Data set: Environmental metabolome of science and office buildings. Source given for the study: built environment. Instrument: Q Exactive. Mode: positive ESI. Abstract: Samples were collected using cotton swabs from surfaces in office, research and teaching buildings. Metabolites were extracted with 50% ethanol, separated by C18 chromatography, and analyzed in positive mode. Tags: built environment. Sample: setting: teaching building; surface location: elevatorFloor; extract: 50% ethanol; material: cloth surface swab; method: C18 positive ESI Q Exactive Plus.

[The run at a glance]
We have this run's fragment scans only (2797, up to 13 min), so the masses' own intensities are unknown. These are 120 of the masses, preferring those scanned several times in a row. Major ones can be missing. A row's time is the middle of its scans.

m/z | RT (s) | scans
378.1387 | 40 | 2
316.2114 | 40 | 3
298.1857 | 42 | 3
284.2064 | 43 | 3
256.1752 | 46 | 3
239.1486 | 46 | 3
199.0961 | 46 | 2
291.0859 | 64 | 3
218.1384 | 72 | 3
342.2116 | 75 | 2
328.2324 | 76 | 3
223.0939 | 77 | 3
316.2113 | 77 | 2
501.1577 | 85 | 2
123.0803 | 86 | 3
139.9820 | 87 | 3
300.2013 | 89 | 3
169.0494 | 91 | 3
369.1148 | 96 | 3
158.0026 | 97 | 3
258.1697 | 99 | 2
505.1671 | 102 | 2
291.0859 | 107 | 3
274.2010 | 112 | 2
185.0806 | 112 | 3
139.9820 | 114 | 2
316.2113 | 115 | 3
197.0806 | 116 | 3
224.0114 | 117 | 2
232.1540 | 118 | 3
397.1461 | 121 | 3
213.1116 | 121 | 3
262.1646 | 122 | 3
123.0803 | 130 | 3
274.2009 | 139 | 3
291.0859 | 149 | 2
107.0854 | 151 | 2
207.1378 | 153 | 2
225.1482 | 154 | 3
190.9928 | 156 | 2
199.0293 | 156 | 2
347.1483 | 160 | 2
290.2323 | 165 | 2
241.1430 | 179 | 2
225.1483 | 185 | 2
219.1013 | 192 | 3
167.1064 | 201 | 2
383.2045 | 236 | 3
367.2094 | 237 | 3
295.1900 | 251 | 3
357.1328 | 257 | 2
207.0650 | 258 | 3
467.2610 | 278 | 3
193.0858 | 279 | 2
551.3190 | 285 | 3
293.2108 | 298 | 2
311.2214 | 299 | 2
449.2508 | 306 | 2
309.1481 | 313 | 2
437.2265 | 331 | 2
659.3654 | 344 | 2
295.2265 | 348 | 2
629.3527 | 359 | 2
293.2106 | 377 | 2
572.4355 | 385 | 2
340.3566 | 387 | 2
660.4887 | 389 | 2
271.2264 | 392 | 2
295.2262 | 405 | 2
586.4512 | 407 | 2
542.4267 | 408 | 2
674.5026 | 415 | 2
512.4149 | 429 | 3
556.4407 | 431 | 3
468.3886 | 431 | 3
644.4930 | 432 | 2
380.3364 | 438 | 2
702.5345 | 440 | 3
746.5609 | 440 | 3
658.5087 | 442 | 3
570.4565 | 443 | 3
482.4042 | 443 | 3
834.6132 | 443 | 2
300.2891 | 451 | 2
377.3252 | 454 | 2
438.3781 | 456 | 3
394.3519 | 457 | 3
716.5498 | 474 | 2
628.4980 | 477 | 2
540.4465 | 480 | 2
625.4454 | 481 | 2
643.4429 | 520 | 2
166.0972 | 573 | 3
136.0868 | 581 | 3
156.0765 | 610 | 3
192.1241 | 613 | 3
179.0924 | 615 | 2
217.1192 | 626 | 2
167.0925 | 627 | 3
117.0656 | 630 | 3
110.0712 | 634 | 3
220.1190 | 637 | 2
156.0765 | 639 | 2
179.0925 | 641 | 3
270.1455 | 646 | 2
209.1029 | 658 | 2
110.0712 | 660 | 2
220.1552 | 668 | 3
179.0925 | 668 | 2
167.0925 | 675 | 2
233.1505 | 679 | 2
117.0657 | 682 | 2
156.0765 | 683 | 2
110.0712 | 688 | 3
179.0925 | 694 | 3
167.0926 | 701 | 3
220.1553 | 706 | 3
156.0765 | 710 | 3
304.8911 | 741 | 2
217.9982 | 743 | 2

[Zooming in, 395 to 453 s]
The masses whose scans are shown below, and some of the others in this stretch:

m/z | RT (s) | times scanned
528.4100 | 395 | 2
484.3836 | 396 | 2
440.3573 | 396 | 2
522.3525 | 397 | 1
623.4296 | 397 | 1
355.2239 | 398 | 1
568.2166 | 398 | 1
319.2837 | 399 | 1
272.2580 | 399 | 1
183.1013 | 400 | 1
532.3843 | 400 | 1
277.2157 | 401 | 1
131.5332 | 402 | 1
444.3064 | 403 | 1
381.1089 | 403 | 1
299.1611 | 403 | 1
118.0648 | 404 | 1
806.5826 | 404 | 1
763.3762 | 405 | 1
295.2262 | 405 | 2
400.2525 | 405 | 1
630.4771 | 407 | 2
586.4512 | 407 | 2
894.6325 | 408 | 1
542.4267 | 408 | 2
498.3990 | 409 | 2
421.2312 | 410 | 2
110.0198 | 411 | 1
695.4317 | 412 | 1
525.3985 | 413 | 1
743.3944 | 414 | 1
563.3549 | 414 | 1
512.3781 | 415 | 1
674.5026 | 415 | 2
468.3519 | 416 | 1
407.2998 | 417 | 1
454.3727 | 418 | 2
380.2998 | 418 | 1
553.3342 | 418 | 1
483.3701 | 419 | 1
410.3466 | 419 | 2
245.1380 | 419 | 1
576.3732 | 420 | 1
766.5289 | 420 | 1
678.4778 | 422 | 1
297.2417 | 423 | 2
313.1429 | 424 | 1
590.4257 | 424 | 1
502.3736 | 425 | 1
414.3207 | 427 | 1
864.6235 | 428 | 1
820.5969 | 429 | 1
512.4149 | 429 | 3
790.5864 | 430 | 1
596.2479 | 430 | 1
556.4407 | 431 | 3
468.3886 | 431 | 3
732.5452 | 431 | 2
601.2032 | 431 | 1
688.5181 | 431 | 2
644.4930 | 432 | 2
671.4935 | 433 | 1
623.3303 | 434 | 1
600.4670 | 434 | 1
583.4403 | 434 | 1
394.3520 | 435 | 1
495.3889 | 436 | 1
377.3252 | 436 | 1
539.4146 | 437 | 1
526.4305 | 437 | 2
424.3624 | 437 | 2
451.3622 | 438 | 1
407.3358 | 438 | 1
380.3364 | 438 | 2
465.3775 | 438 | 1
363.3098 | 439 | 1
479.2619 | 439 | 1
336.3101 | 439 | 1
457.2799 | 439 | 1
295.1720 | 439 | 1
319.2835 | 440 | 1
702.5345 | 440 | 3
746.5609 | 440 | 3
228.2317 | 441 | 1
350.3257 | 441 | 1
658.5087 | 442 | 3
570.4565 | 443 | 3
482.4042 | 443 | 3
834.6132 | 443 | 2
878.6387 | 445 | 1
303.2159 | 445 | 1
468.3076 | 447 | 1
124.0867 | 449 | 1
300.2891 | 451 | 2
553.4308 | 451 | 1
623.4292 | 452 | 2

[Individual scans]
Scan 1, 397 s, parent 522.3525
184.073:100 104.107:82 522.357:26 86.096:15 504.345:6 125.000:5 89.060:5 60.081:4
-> Lipid: LPC 18:1 (C26H52NO7P, [M+H]+). The chain is known only by its carbons and double bonds.
Annotated peaks: 60.081: C3H10N+; 86.096: C5H12N+; 104.107: C5H14NO+; 125.000: C2H6O4P+; 184.073: C5H15NO4P+; 504.345: C26H51NO6P+ loss of H2O; 522.357: C26H53NO7P+ precursor

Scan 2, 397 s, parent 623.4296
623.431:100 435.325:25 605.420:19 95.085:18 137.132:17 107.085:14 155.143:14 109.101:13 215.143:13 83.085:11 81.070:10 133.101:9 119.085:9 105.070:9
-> Composition C39H59O6+; not identified further. (p = 0.96).
Annotated peaks: 81.070: C6H9+; 83.085: C6H11+; 95.085: C7H11+; 105.070: C8H9+; 107.085: C8H11+; 109.101: C8H13+; 119.085: C9H11+; 133.101: C10H13+; 137.132: C10H17+; 155.143: C10H19O+; 215.143: C15H19O+; 435.325: C30H43O2+; 605.420: C39H57O5+ loss of H2O; 623.431: C39H59O6+ precursor

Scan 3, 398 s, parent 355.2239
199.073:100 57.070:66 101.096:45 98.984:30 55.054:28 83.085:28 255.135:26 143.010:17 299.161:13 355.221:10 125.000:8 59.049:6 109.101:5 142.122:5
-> C16H36O6P+; most likely C16H35O6P as [M+H]+. No structure assigned. (p = 0.96). Likely class: Organic phosphoric acids and derivatives.
Possible structures for C16H35O6P [M+H]+ (probability): CCCCOCCOP(=O)(OCCCC)OCCOCCCC (in silico): 0.22; something else: 0.78
Annotated peaks: 55.054: C4H7+; 57.070: C4H9+; 59.049: C3H7O+; 83.085: C6H11+; 98.984: H4O4P+; 101.096: C6H13O+; 109.101: C8H13+; 125.000: C2H6O4P+; 143.010: C2H8O5P+; 199.073: C6H16O5P+; 255.135: C10H24O5P+; 299.161: C12H28O6P+ loss of C4H8; 355.221: C16H36O6P+ precursor

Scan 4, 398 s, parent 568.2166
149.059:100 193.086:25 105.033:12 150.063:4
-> C30H34NO10+; most likely C30H30O10 as [M+NH4]+. No structure assigned. (p = 0.99).
Possible structures for C30H30O10 [M+NH4]+ (probability): O=C(OCCOCCOC(=O)c1ccccc1C(=O)OCCOCCOC(=O)c1ccccc1)c1ccccc1 (in silico): 0.19; something else: 0.81
Annotated peaks: 105.033: C7H5O+; 149.059: C9H9O2+; 193.086: C11H13O3+

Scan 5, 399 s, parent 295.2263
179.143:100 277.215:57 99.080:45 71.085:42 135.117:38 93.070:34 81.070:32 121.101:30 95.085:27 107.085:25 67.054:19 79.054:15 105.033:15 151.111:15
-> C18H31O3+; most likely C18H30O3 as [M+H]+. No structure assigned. (p = 0.91).
Annotated peaks: 67.054: C5H7+; 71.085: C5H11+; 79.054: C6H7+; 81.070: C6H9+; 93.070: C7H9+; 95.085: C7H11+; 99.080: C6H11O+; 105.033: C7H5O+; 107.085: C8H11+; 121.101: C9H13+; 135.117: C10H15+; 151.111: C10H15O+; 179.143: C12H19O+; 277.215: C18H29O2+ loss of H2O

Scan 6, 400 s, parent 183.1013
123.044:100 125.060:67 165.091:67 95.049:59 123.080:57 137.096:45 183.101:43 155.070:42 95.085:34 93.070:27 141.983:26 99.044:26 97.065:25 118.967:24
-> C10H15O3+; most likely C10H14O3 as [M+H]+. No structure assigned. (p = 0.91).
Annotated peaks: 93.070: C7H9+ loss of C3H6O3; 95.049: C6H7O+ loss of C4H8O2; 95.085: C7H11+ loss of C3H4O3; 97.065: C6H9O+ loss of C4H6O2; 99.044: C5H7O2+ loss of C5H8O; 123.044: C7H7O2+ loss of C3H8O; 123.080: C8H11O+ loss of C2H4O2; 125.060: C7H9O2+ loss of C3H6O; 137.096: C9H13O+ loss of CH2O2; 155.070: C8H11O3+ loss of C2H4; 165.091: C10H13O2+ loss of H2O; 183.101: C10H15O3+ precursor

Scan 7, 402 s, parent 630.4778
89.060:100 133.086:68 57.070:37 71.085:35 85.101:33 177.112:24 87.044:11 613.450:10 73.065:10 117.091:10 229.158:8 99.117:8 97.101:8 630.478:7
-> Composition C31H68NO11+; not identified further. (p = 1.00). Likely class: Organooxygen compounds.
Annotated peaks: 57.070: C4H9+; 71.085: C5H11+; 73.065: C4H9O+; 85.101: C6H13+; 87.044: C4H7O2+; 89.060: C4H9O2+; 97.101: C7H13+; 99.117: C7H15+; 117.091: C6H13O2+; 133.086: C6H13O3+; 177.112: C8H17O4+; 229.158: C16H21O+; 613.450: C31H65O11+ loss of NH3; 630.478: C31H68NO11+ precursor

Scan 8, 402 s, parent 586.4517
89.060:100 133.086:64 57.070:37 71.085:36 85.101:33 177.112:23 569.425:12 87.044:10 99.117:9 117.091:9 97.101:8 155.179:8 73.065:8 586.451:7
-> Composition C29H64NO10+; not identified further. (p = 1.00).
Annotated peaks: 57.070: C4H9+; 71.085: C5H11+; 73.065: C4H9O+; 85.101: C6H13+; 87.044: C4H7O2+; 89.060: C4H9O2+; 97.101: C7H13+; 99.117: C7H15+; 117.091: C6H13O2+; 133.086: C6H13O3+; 155.179: C11H23+; 177.112: C8H17O4+; 569.425: C29H61O10+ loss of NH3; 586.451: C29H64NO10+ precursor

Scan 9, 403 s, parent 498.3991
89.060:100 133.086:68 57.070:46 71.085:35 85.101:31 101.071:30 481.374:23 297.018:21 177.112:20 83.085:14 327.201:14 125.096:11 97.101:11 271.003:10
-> C25H56NO8+; most likely C25H52O8 as [M+NH4]+. No structure assigned. (p = 0.96). Likely class: Organooxygen compounds.
Possible structures for C25H52O8 [M+NH4]+ (probability): CCCCCCCCCCCOCCOCCOCCOCCOCCOCCOCCO: 0.47; something else: 0.53
Annotated peaks: 57.070: C4H9+; 71.085: C5H11+; 83.085: C6H11+; 85.101: C6H13+; 89.060: C4H9O2+; 97.101: C7H13+; 125.096: C8H13O+; 133.086: C6H13O3+; 177.112: C8H17O4+; 327.201: C14H31O8+; 481.374: C25H53O8+ loss of NH3

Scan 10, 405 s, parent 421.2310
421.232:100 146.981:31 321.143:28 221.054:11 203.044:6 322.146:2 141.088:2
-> Composition C18H39NaO7P+; not identified further. (p = 1.00). Likely class: Organic phosphoric acids and derivatives.
Annotated peaks: 141.088: C6H14NaO2+; 146.981: C2H5NaO4P+; 203.044: C6H13NaO4P+; 221.054: C6H15NaO5P+; 321.143: C12H27NaO6P+; 421.232: C18H39NaO7P+ precursor

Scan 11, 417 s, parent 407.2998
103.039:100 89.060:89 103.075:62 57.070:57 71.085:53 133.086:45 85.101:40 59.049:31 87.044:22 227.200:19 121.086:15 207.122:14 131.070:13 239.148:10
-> C21H43O7+; most likely C21H42O7 as [M+H]+. No structure assigned. (p = 0.98). Likely class: Carboxylic acids and derivatives.
Possible structures for C21H42O7 [M+H]+ (probability): CCCCCCCCCCCOCCOCCOCCOCCOCC(=O)O: 0.12; something else: 0.88
Annotated peaks: 57.070: C4H9+; 59.049: C3H7O+; 71.085: C5H11+; 85.101: C6H13+; 87.044: C4H7O2+; 89.060: C4H9O2+; 103.039: C4H7O3+; 103.075: C5H11O2+; 121.086: C5H13O3+; 131.070: C6H11O3+; 133.086: C6H13O3+; 207.122: C9H19O5+; 227.200: C14H27O2+; 239.148: C10H23O6+

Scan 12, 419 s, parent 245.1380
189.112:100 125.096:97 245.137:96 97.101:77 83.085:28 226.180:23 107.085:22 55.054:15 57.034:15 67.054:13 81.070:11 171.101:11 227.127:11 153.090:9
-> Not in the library, but it fragments like Diethyl 2-methyl-3-oxosuccinate (CCOC(=O)C(=O)C(C)C(=O)OCC) offset by +42.0470 = +C3H6. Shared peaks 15, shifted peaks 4. Likely C12H20O5, observed as [M+H]+. The formula is firmer than the structure.
Annotated peaks: 55.054: C4H7+; 57.034: C3H5O+; 67.054: C5H7+; 81.070: C6H9+; 83.085: C6H11+; 97.101: C7H13+; 107.085: C8H11+; 125.096: C8H13O+; 153.090: C9H13O2+ loss of C3H8O3; 171.101: C9H15O3+ loss of C3H6O2; 189.112: C9H17O4+ loss of C3H4O; 245.137: C12H21O5+ precursor

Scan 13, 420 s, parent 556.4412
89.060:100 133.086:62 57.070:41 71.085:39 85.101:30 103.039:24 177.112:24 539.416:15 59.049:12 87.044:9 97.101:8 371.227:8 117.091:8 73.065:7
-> Composition C28H62NO9+; not identified further. (p = 1.00). Likely class: Organooxygen compounds.
Annotated peaks: 57.070: C4H9+; 59.049: C3H7O+; 71.085: C5H11+; 73.065: C4H9O+; 85.101: C6H13+; 87.044: C4H7O2+; 89.060: C4H9O2+; 97.101: C7H13+; 103.039: C4H7O3+; 117.091: C6H13O2+; 133.086: C6H13O3+; 177.112: C8H17O4+; 371.227: C16H35O9+; 539.416: C28H59O9+ loss of NH3

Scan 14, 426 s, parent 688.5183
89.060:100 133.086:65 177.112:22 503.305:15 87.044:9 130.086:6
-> Best ion formula, uncertain: C34H74NO12+. (p = 0.89). Likely class: Organooxygen compounds.
Annotated peaks: 87.044: C4H7O2+; 89.060: C4H9O2+; 133.086: C6H13O3+; 177.112: C8H17O4+; 503.305: C22H47O12+

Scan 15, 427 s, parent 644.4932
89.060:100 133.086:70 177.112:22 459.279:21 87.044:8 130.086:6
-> Composition C32H70NO11+; not identified further. (p = 0.96). Likely class: Organooxygen compounds.
Annotated peaks: 87.044: C4H7O2+; 89.060: C4H9O2+; 133.086: C6H13O3+; 177.112: C8H17O4+; 459.279: C20H43O11+

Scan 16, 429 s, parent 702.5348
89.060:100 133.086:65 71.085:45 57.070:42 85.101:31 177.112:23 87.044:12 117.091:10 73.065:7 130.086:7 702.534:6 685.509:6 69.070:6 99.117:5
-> C35H76NO12+; most likely C35H72O12 as [M+NH4]+. No structure assigned. (p = 0.95).
Annotated peaks: 57.070: C4H9+; 69.070: C5H9+; 71.085: C5H11+; 73.065: C4H9O+; 85.101: C6H13+; 87.044: C4H7O2+; 89.060: C4H9O2+; 99.117: C7H15+; 117.091: C6H13O2+; 133.086: C6H13O3+; 177.112: C8H17O4+; 685.509: C35H73O12+ loss of NH3; 702.534: C35H76NO12+ precursor

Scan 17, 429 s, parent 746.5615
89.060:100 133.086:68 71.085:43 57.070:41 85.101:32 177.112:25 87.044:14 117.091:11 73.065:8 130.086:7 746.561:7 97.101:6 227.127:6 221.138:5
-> C37H80NO13+; most likely C37H76O13 as [M+NH4]+. No structure assigned. (p = 0.97). Likely class: Organooxygen compounds.
Annotated peaks: 57.070: C4H9+; 71.085: C5H11+; 73.065: C4H9O+; 85.101: C6H13+; 87.044: C4H7O2+; 89.060: C4H9O2+; 97.101: C7H13+; 117.091: C6H13O2+; 133.086: C6H13O3+; 177.112: C8H17O4+; 221.138: C10H21O5+; 227.127: C12H19O4+; 746.561: C37H80NO13+ precursor

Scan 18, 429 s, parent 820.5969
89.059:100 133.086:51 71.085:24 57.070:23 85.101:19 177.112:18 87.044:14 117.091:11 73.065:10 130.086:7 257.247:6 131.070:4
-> C40H86NO15+; most likely C40H82O15 as [M+NH4]+. No structure assigned. (p = 0.88).
Possible structures for C40H82O15 [M+NH4]+ (probability): CCCCCCCCCCCCOCCOCCOCCOCCOCCOCCOCCOCCOCCOCCOCCOCCOCCOCCO: 0.42; something else: 0.58
Annotated peaks: 57.070: C4H9+; 71.085: C5H11+; 73.065: C4H9O+; 85.101: C6H13+; 87.044: C4H7O2+; 89.059: C4H9O2+; 117.091: C6H13O2+; 131.070: C6H11O3+; 133.086: C6H13O3+; 177.112: C8H17O4+; 257.247: C16H33O2+

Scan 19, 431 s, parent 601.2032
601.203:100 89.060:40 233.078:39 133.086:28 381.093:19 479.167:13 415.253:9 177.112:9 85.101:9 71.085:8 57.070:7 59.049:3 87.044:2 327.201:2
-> C32H34NaO10+; most likely C32H34O10 as [M+Na]+. No structure assigned. This ion alone may not settle the call. (p = 0.84).
Annotated peaks: 57.070: C4H9+; 59.049: C3H7O+; 71.085: C5H11+; 85.101: C6H13+; 87.044: C4H7O2+; 89.060: C4H9O2+; 133.086: C6H13O3+; 177.112: C8H17O4+; 233.078: C11H14NaO4+; 381.093: C19H18NaO7+; 479.167: C25H28NaO8+; 601.203: C32H34NaO10+ precursor

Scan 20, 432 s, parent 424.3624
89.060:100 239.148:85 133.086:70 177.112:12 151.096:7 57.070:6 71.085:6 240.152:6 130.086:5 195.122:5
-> Likely Laureth-5, CCCCCCCCCCCCOCCOCCOCCOCCOCCO or a close isomer (C22H46O6, [M+NH4]+). (p = 0.78). Likely class: Organooxygen compounds.
Annotated peaks: 57.070: C4H9+; 71.085: C5H11+; 151.096: C6H15O4+; 195.122: C8H19O5+; 239.148: C10H23O6+

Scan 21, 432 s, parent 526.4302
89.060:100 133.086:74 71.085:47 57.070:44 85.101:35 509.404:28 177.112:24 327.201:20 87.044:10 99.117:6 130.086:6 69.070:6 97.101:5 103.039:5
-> [M+NH4]+ of C27H56O8; a weak lead is CCCCCCCCCCCCCOCCOCCOCCOCCOCCOCCOCCO or something close to it. (p = 0.67). Likely class: Organooxygen compounds.
Annotated peaks: 57.070: C4H9+; 69.070: C5H9+; 71.085: C5H11+; 85.101: C6H13+; 87.044: C4H7O2+; 97.101: C7H13+; 99.117: C7H15+; 103.039: C4H7O3+; 327.201: C14H31O8+; 509.404: C27H57O8+ loss of NH3

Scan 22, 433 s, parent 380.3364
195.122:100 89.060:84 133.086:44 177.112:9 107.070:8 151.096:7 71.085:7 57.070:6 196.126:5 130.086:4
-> [M+NH4]+ of C20H42O5; a weak lead is 3,6,9,12-Tetraoxatetracosan-1-ol, CCCCCCCCCCCCOCCOCCOCCOCCO or something close to it. (p = 0.69). Likely class: Organooxygen compounds.
Annotated peaks: 57.070: C4H9+; 71.085: C5H11+; 107.070: C4H11O3+; 151.096: C6H15O4+; 195.122: C8H19O5+

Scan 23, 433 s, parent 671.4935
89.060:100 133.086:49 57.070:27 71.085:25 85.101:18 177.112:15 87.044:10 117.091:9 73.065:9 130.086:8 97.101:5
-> [M+H]+ of C34H70O12; a weak lead is CCCCCCCCCCCCOCCOCCOCCOCCOCCOCCOCCOCCOCCOCCOCCO or something close to it. (p = 0.51). Likely class: Organooxygen compounds.
Annotated peaks: 57.070: C4H9+; 71.085: C5H11+; 73.065: C4H9O+; 85.101: C6H13+; 87.044: C4H7O2+; 89.060: C4H9O2+; 97.101: C7H13+; 117.091: C6H13O2+; 133.086: C6H13O3+; 177.112: C8H17O4+

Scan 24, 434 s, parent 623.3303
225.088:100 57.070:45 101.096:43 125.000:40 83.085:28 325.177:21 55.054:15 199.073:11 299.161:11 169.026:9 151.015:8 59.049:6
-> By mass alone: 101.096 C6H13O+, 83.085 C6H11+, 59.049 C3H7O+, 57.070 C4H9+, 55.054 C4H7+. Formula: undetermined. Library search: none.

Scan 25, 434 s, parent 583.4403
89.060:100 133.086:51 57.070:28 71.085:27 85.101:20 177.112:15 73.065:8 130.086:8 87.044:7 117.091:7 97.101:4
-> Likely Polidocanol, CCCCCCCCCCCCOCCOCCOCCOCCOCCOCCOCCOCCOCCO or a close isomer (C30H62O10, [M+H]+). (p = 0.86). Likely class: Organooxygen compounds.
Annotated peaks: 57.070: C4H9+; 71.085: C5H11+; 73.065: C4H9O+; 85.101: C6H13+; 87.044: C4H7O2+; 89.060: C4H9O2+; 97.101: C7H13+; 117.091: C6H13O2+; 133.086: C6H13O3+; 177.112: C8H17O4+

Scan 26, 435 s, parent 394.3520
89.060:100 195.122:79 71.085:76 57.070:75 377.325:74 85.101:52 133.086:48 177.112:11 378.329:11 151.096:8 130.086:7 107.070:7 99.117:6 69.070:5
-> C21H48NO5+; most likely C21H44O5 as [M+NH4]+. No structure assigned. (p = 0.99). Likely class: Organooxygen compounds.
Annotated peaks: 57.070: C4H9+; 69.070: C5H9+; 71.085: C5H11+; 85.101: C6H13+; 99.117: C7H15+; 107.070: C4H11O3+; 151.096: C6H15O4+; 195.122: C8H19O5+; 377.325: C21H45O5+ loss of NH3

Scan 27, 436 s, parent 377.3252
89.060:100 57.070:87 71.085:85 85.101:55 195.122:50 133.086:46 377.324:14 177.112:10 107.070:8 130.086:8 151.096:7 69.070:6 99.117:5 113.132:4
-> Comes out with scan 26, and the two masses fit one molecule, C21H44O5, as [M+NH4]+ there and [M+H]+ here. [M+H]+ of C21H44O5; a weak lead is 2-[2-[2-(2-tridecoxyethoxy)ethoxy]ethoxy]ethanol, CCCCCCCCCCCCCOCCOCCOCCOCCO or something close to it. (p = 0.58).
Annotated peaks: 57.070: C4H9+; 69.070: C5H9+; 71.085: C5H11+; 85.101: C6H13+; 99.117: C7H15+; 107.070: C4H11O3+; 113.132: C8H17+; 151.096: C6H15O4+; 195.122: C8H19O5+; 377.324: C21H45O5+ precursor

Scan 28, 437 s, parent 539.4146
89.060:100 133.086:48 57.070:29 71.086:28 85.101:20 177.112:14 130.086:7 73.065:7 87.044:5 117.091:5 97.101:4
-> Likely Octaethylene glycol monododecyl ether, CCCCCCCCCCCCOCCOCCOCCOCCOCCOCCOCCOCCO or a close isomer (C28H58O9, [M+H]+). (p = 0.71). Likely class: Organooxygen compounds.
Annotated peaks: 57.070: C4H9+; 71.086: C5H11+; 73.065: C4H9O+; 85.101: C6H13+; 87.044: C4H7O2+; 89.060: C4H9O2+; 97.101: C7H13+; 117.091: C6H13O2+; 133.086: C6H13O3+; 177.112: C8H17O4+

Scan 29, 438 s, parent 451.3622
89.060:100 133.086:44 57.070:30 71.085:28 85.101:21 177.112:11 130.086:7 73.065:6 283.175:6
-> [M+H]+ of C24H50O7; a weak lead is Hexaethylene glycol monododecyl ether, CCCCCCCCCCCCOCCOCCOCCOCCOCCOCCO or something close to it. (p = 0.55). Likely class: Organooxygen compounds.
Annotated peaks: 57.070: C4H9+; 71.085: C5H11+; 73.065: C4H9O+; 85.101: C6H13+; 283.175: C12H27O7+

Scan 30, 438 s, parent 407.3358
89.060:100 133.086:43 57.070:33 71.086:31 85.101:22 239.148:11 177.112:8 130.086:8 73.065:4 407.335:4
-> Comes out with scan 20, and the two masses fit one molecule, C22H46O6, as [M+NH4]+ there and [M+H]+ here. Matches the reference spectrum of Laureth-5. Formula C22H46O6, ion [M+H]+, structure CCCCCCCCCCCCOCCOCCOCCOCCOCCO. Branching and double-bond position are not determined by this spectrum. Class: Organic oxygen compounds / Organooxygen compounds.
Annotated peaks: 57.070: C4H9+; 71.086: C5H11+; 73.065: C4H9O+; 85.101: C6H13+; 239.148: C10H23O6+; 407.335: C22H47O6+ precursor

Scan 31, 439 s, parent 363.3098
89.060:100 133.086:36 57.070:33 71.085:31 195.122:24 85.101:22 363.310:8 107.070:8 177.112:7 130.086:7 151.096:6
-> Elutes with scan 22, and together they fit one molecule, C20H42O5, as [M+NH4]+ there and [M+H]+ here. [M+H]+ of 3,6,9,12-Tetraoxatetracosan-1-ol (C20H42O5); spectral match. CCCCCCCCCCCCOCCOCCOCCOCCO Chain isomers are possible.
Annotated peaks: 57.070: C4H9+; 71.085: C5H11+; 85.101: C6H13+; 107.070: C4H11O3+; 151.096: C6H15O4+; 195.122: C8H19O5+; 363.310: C20H43O5+ precursor

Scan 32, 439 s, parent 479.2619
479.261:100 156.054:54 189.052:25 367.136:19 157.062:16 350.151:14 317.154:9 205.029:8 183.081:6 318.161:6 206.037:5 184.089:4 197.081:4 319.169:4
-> C25H44NaO3S2+; most likely C25H44O3S2 as [M+Na]+. No structure assigned. This ion alone may not settle the call. (p = 0.77).
Annotated peaks: 157.062: C9H10NaO+; 189.052: C9H10NaO3+; 205.029: C9H10NaO2S+; 317.154: C17H26NaO2S+; 318.161: C17H27NaO2S+•; 319.169: C17H28NaO2S+; 367.136: C17H28NaO3S2+; 479.261: C25H44NaO3S2+ precursor

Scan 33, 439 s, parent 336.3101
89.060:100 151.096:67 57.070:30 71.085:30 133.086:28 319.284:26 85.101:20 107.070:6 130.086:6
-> Likely Triethylene Glycol Monododecyl Ether, CCCCCCCCCCCCOCCOCCOCCO or a close isomer (C18H38O4, [M+NH4]+). (p = 0.79). Likely class: Organooxygen compounds.
Annotated peaks: 57.070: C4H9+; 71.085: C5H11+; 85.101: C6H13+; 107.070: C4H11O3+; 151.096: C6H15O4+; 319.284: C18H39O4+ loss of NH3

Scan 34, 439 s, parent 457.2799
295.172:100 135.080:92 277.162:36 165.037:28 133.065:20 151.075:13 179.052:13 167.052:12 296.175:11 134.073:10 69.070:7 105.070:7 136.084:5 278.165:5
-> Comes out with scan 32, and the two masses fit one molecule, C25H44O3S2, as [M+Na]+ there and [M+H]+ here. The ion is then C25H45O3S2+.
Annotated peaks: 69.070: C5H9+; 105.070: C8H9+; 133.065: C9H9O+; 134.073: C9H10O+•; 135.080: C9H11O+; 151.075: C9H11O2+; 165.037: C9H9OS+; 167.052: C9H11OS+; 179.052: C10H11OS+; 277.162: C17H25OS+; 295.172: C17H27O2S+

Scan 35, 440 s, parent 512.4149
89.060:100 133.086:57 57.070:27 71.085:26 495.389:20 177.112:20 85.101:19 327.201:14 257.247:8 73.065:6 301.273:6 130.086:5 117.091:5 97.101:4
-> Composition C26H58NO8+; not identified further. (p = 1.00). Likely class: Organooxygen compounds.
Annotated peaks: 57.070: C4H9+; 71.085: C5H11+; 73.065: C4H9O+; 85.101: C6H13+; 89.060: C4H9O2+; 97.101: C7H13+; 117.091: C6H13O2+; 133.086: C6H13O3+; 177.112: C8H17O4+; 257.247: C16H33O2+; 327.201: C14H31O8+; 495.389: C26H55O8+ loss of NH3

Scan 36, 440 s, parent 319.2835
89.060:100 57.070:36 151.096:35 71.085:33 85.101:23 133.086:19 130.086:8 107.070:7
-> Appears at about the same time as scan 33, and together they fit one molecule, C18H38O4, as [M+NH4]+ there and [M+H]+ here. Level 2: Triethylene Glycol Monododecyl Ether | C18H38O4 | [M+H]+ | CCCCCCCCCCCCOCCOCCOCCO Branching and double-bond position are not determined by this spectrum.
Annotated peaks: 57.070: C4H9+; 71.085: C5H11+; 85.101: C6H13+; 107.070: C4H11O3+; 151.096: C6H15O4+

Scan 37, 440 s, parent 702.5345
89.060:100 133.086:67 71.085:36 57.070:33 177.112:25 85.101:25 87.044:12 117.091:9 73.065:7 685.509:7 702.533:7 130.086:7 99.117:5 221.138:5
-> C35H76NO12+; most likely C35H72O12 as [M+NH4]+. No structure assigned. (p = 0.95). Likely class: Organooxygen compounds.
Annotated peaks: 57.070: C4H9+; 71.085: C5H11+; 73.065: C4H9O+; 85.101: C6H13+; 87.044: C4H7O2+; 89.060: C4H9O2+; 99.117: C7H15+; 117.091: C6H13O2+; 133.086: C6H13O3+; 177.112: C8H17O4+; 221.138: C10H21O5+; 685.509: C35H73O12+ loss of NH3; 702.533: C35H76NO12+ precursor

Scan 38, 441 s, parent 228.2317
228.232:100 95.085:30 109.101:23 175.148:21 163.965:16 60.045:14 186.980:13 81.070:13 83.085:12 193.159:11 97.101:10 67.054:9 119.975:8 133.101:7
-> Best ion formula, uncertain: C14H30NO+. (p = 0.64).
Possible structures for C14H29NO [M+H]+ (probability): N-dodecylacetamide, CCCCCCCCCCCCNC(C)=O: 0.07; Tetradecanamide, CCCCCCCCCCCCCC(N)=O: 0.04; something else: 0.89
Annotated peaks: 60.045: C2H6NO+; 67.054: C5H7+; 81.070: C6H9+; 83.085: C6H11+; 95.085: C7H11+; 97.101: C7H13+; 109.101: C8H13+; 228.232: C14H30NO+ precursor

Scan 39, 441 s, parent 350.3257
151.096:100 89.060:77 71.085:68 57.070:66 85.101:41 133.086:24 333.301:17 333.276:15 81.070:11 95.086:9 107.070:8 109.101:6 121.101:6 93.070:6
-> [M+NH4]+ of C19H40O4; a weak lead is 2-[2-(2-tridecoxyethoxy)ethoxy]ethanol, CCCCCCCCCCCCCOCCOCCOCCO or something close to it. (p = 0.56). Likely class: Organooxygen compounds.
Annotated peaks: 57.070: C4H9+; 71.085: C5H11+; 81.070: C6H9+; 85.101: C6H13+; 93.070: C7H9+; 95.086: C7H11+; 107.070: C4H11O3+; 109.101: C8H13+; 121.101: C9H13+; 151.096: C6H15O4+

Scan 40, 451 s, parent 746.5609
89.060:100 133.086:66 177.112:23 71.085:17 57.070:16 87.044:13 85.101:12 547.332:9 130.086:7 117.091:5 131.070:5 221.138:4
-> C37H80NO13+; most likely C37H76O13 as [M+NH4]+. No structure assigned. (p = 0.96). Likely class: Organooxygen compounds.
Annotated peaks: 57.070: C4H9+; 71.085: C5H11+; 85.101: C6H13+; 87.044: C4H7O2+; 89.060: C4H9O2+; 117.091: C6H13O2+; 131.070: C6H11O3+; 133.086: C6H13O3+; 177.112: C8H17O4+; 221.138: C10H21O5+; 547.332: C24H51O13+

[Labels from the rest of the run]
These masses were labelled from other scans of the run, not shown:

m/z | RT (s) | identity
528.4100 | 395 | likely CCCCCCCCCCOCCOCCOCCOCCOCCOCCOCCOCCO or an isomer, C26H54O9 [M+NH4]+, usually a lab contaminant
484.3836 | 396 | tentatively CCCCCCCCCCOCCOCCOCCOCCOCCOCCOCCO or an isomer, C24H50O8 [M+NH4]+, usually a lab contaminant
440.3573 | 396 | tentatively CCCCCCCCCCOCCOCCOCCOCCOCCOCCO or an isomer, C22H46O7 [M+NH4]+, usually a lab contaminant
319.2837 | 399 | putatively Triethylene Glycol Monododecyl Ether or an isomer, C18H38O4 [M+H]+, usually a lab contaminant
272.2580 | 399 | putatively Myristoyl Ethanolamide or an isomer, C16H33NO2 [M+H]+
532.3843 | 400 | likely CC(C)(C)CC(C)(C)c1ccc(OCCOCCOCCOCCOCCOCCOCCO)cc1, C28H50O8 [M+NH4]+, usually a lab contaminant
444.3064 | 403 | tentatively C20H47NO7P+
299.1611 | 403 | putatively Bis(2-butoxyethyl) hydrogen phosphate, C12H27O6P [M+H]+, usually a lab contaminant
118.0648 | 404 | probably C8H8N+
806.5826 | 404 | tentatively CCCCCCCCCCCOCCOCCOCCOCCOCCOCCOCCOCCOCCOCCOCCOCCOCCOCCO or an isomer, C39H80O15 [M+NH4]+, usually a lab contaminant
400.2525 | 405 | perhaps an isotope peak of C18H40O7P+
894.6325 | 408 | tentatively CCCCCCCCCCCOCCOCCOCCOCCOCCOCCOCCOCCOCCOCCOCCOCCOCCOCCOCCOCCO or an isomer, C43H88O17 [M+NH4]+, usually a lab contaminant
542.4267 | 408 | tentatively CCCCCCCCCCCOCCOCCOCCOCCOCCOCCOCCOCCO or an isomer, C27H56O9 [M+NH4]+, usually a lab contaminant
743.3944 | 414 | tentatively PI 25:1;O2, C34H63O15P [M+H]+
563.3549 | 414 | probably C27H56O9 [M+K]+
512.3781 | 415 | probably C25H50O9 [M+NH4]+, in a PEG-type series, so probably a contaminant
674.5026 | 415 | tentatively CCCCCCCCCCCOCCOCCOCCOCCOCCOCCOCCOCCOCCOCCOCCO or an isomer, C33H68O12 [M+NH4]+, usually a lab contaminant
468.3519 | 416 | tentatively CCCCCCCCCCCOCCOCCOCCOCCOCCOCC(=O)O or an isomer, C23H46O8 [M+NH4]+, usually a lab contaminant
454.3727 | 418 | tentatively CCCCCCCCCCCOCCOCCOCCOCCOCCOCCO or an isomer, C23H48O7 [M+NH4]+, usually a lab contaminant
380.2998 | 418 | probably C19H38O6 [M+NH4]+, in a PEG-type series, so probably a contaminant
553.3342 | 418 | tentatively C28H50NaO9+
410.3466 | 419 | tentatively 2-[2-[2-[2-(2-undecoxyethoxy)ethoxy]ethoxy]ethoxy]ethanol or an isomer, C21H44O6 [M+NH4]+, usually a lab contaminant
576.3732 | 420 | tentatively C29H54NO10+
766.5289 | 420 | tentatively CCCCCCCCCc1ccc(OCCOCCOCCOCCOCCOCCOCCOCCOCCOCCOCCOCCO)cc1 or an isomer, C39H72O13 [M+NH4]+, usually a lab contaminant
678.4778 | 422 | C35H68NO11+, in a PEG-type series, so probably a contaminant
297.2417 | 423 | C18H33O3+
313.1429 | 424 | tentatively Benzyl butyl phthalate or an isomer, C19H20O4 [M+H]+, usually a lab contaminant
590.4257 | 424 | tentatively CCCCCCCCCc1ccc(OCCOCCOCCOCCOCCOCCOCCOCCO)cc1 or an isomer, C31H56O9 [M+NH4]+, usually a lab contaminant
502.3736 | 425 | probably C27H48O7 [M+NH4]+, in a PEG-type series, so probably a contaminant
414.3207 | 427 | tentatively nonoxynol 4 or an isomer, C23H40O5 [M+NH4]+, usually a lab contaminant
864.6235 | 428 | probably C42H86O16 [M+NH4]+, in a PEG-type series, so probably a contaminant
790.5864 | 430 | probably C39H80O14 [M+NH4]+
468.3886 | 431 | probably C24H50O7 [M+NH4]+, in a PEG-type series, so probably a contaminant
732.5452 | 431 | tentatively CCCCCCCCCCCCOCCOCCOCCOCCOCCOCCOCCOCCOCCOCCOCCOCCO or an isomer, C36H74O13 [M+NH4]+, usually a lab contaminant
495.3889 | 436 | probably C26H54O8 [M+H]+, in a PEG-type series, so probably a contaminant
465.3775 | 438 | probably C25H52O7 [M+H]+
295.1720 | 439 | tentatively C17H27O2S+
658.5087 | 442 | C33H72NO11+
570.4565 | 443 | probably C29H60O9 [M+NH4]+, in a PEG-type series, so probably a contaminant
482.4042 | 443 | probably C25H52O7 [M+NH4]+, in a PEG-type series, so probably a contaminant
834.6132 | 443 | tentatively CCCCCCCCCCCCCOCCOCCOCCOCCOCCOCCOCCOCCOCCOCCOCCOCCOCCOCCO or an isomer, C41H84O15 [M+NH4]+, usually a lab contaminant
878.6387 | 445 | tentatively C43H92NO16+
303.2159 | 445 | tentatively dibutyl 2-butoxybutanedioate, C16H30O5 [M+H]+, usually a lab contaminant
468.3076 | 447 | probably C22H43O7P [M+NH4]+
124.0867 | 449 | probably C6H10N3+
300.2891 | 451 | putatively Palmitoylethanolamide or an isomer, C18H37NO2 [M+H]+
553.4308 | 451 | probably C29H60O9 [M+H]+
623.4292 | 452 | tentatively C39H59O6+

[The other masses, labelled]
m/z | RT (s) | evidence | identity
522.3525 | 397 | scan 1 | LPC 18:1, C26H52NO7P [M+H]+
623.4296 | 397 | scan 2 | C39H59O6+
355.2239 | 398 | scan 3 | probably C16H35O6P [M+H]+
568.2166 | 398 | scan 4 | probably C30H30O10 [M+NH4]+
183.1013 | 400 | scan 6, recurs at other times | probably C10H14O3 [M+H]+ (perhaps background, or a peak's tail)
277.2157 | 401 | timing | probably [M+H-H2O]+ of the molecule that gives 295.2262 (C18H30O3)
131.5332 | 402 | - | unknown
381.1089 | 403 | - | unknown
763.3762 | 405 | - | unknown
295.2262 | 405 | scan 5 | probably C18H30O3 [M+H]+
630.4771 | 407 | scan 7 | C31H68NO11+, in a PEG-type series, so probably a contaminant
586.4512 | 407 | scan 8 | C29H64NO10+, in a PEG-type series, so probably a contaminant
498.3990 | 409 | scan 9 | probably C25H52O8 [M+NH4]+, in a PEG-type series, so probably a contaminant
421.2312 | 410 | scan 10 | C18H39NaO7P+
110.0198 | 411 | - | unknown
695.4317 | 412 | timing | probably [M+K]+ of the molecule that gives 674.5026 (C33H68O12), usually a lab contaminant
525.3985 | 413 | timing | probably [M+H]+ of the molecule that gives 563.3549 (C27H56O9)
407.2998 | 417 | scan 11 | probably C21H42O7 [M+H]+
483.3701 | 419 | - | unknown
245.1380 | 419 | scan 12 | probably C12H20O5 [M+H]+
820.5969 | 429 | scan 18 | probably C40H82O15 [M+NH4]+, in a PEG-type series, so probably a contaminant
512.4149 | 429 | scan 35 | C26H58NO8+, in a PEG-type series, so probably a contaminant
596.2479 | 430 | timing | probably [M+NH4]+ of the molecule that gives 601.2032 (C32H34O10)
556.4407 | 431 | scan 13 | C28H62NO9+, in a PEG-type series, so probably a contaminant
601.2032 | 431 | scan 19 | probably C32H34O10 [M+Na]+
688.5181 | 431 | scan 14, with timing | probably [M+NH4]+ of the molecule that gives 671.4935 (C34H70O12), usually a lab contaminant
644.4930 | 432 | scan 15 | C32H70NO11+, in a PEG-type series, so probably a contaminant
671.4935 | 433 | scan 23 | tentatively CCCCCCCCCCCCOCCOCCOCCOCCOCCOCCOCCOCCOCCOCCOCCO or an isomer, C34H70O12 [M+H]+, usually a lab contaminant
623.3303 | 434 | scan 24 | unknown
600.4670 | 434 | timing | probably [M+NH4]+ of the molecule that gives 583.4403 (likely Polidocanol or an isomer), usually a lab contaminant
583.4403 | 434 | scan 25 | likely Polidocanol or an isomer, C30H62O10 [M+H]+, usually a lab contaminant
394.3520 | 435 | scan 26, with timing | probably [M+NH4]+ of the molecule that gives 377.3252 (C21H44O5), usually a lab contaminant
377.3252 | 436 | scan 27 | tentatively 2-[2-[2-(2-tridecoxyethoxy)ethoxy]ethoxy]ethanol or an isomer, C21H44O5 [M+H]+, usually a lab contaminant
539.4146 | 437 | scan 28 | likely Octaethylene glycol monododecyl ether or an isomer, C28H58O9 [M+H]+, usually a lab contaminant
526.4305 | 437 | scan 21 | tentatively CCCCCCCCCCCCCOCCOCCOCCOCCOCCOCCOCCO or an isomer, C27H56O8 [M+NH4]+, usually a lab contaminant
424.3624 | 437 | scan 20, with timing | probably [M+NH4]+ of the molecule that gives 407.3358 (putatively Laureth-5 or an isomer), usually a lab contaminant
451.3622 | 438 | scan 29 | tentatively Hexaethylene glycol monododecyl ether or an isomer, C24H50O7 [M+H]+, usually a lab contaminant
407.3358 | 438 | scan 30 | putatively Laureth-5 or an isomer, C22H46O6 [M+H]+, usually a lab contaminant
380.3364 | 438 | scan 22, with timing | probably [M+NH4]+ of the molecule that gives 363.3098 (putatively 3,6,9,12-Tetraoxatetracosan-1-ol or an isomer), usually a lab contaminant
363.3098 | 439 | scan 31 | putatively 3,6,9,12-Tetraoxatetracosan-1-ol or an isomer, C20H42O5 [M+H]+, usually a lab contaminant
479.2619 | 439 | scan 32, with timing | probably [M+Na]+ of the molecule that gives 457.2799 (C25H44O3S2)
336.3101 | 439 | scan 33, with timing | probably [M+NH4]+ of the molecule that gives 319.2835 (putatively Triethylene Glycol Monododecyl Ether or an isomer), usually a lab contaminant
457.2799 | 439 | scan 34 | probably C25H44O3S2 [M+H]+
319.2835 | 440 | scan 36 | putatively Triethylene Glycol Monododecyl Ether or an isomer, C18H38O4 [M+H]+, usually a lab contaminant
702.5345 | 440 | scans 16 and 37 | probably C35H72O12 [M+NH4]+
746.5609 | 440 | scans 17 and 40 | probably C37H76O13 [M+NH4]+
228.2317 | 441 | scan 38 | tentatively C14H30NO+
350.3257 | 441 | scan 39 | tentatively 2-[2-(2-tridecoxyethoxy)ethoxy]ethanol or an isomer, C19H40O4 [M+NH4]+, usually a lab contaminant

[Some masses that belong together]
- At 405 s, 2 masses probably come from one molecule, C18H30O3: 295.2262 [M+H]+ and 277.2157 [M+H-H2O]+.
- At 414 s, 2 masses probably come from one molecule, C27H56O9: 563.3549 [M+K]+ and 525.3985 [M+H]+.
- At 415 s, 2 masses probably come from one molecule, tentatively CCCCCCCCCCCOCCOCCOCCOCCOCCOCCOCCOCCOCCOCCOCCO or an isomer (C33H68O12), usually a lab contaminant: 674.5026 [M+NH4]+ and 695.4317 [M+K]+.
- At 431 s, 2 masses probably come from one molecule, C32H34O10: 601.2032 [M+Na]+ and 596.2479 [M+NH4]+.
- At 433 s, 2 masses probably come from one molecule, tentatively CCCCCCCCCCCCOCCOCCOCCOCCOCCOCCOCCOCCOCCOCCOCCO or an isomer (C34H70O12), usually a lab contaminant: 671.4935 [M+H]+ and 688.5181 [M+NH4]+.
- At 434 s, 2 masses probably come from one molecule, likely Polidocanol or an isomer (C30H62O10), usually a lab contaminant: 583.4403 [M+H]+ and 600.4670 [M+NH4]+.
- At 436 s, 2 masses probably come from one molecule, tentatively 2-[2-[2-(2-tridecoxyethoxy)ethoxy]ethoxy]ethanol or an isomer (C21H44O5), usually a lab contaminant: 377.3252 [M+H]+ and 394.3520 [M+NH4]+.
- At 438 s, 2 masses probably come from one molecule, putatively Laureth-5 or an isomer (C22H46O6), usually a lab contaminant: 407.3358 [M+H]+ and 424.3624 [M+NH4]+.
- At 439 s, 2 masses probably come from one molecule, putatively 3,6,9,12-Tetraoxatetracosan-1-ol or an isomer (C20H42O5), usually a lab contaminant: 363.3098 [M+H]+ and 380.3364 [M+NH4]+.
- At 439 s, 2 masses probably come from one molecule, C25H44O3S2: 457.2799 [M+H]+ and 479.2619 [M+Na]+.
- At 440 s, 2 masses probably come from one molecule, putatively Triethylene Glycol Monododecyl Ether or an isomer (C18H38O4), usually a lab contaminant: 319.2835 [M+H]+ and 336.3101 [M+NH4]+.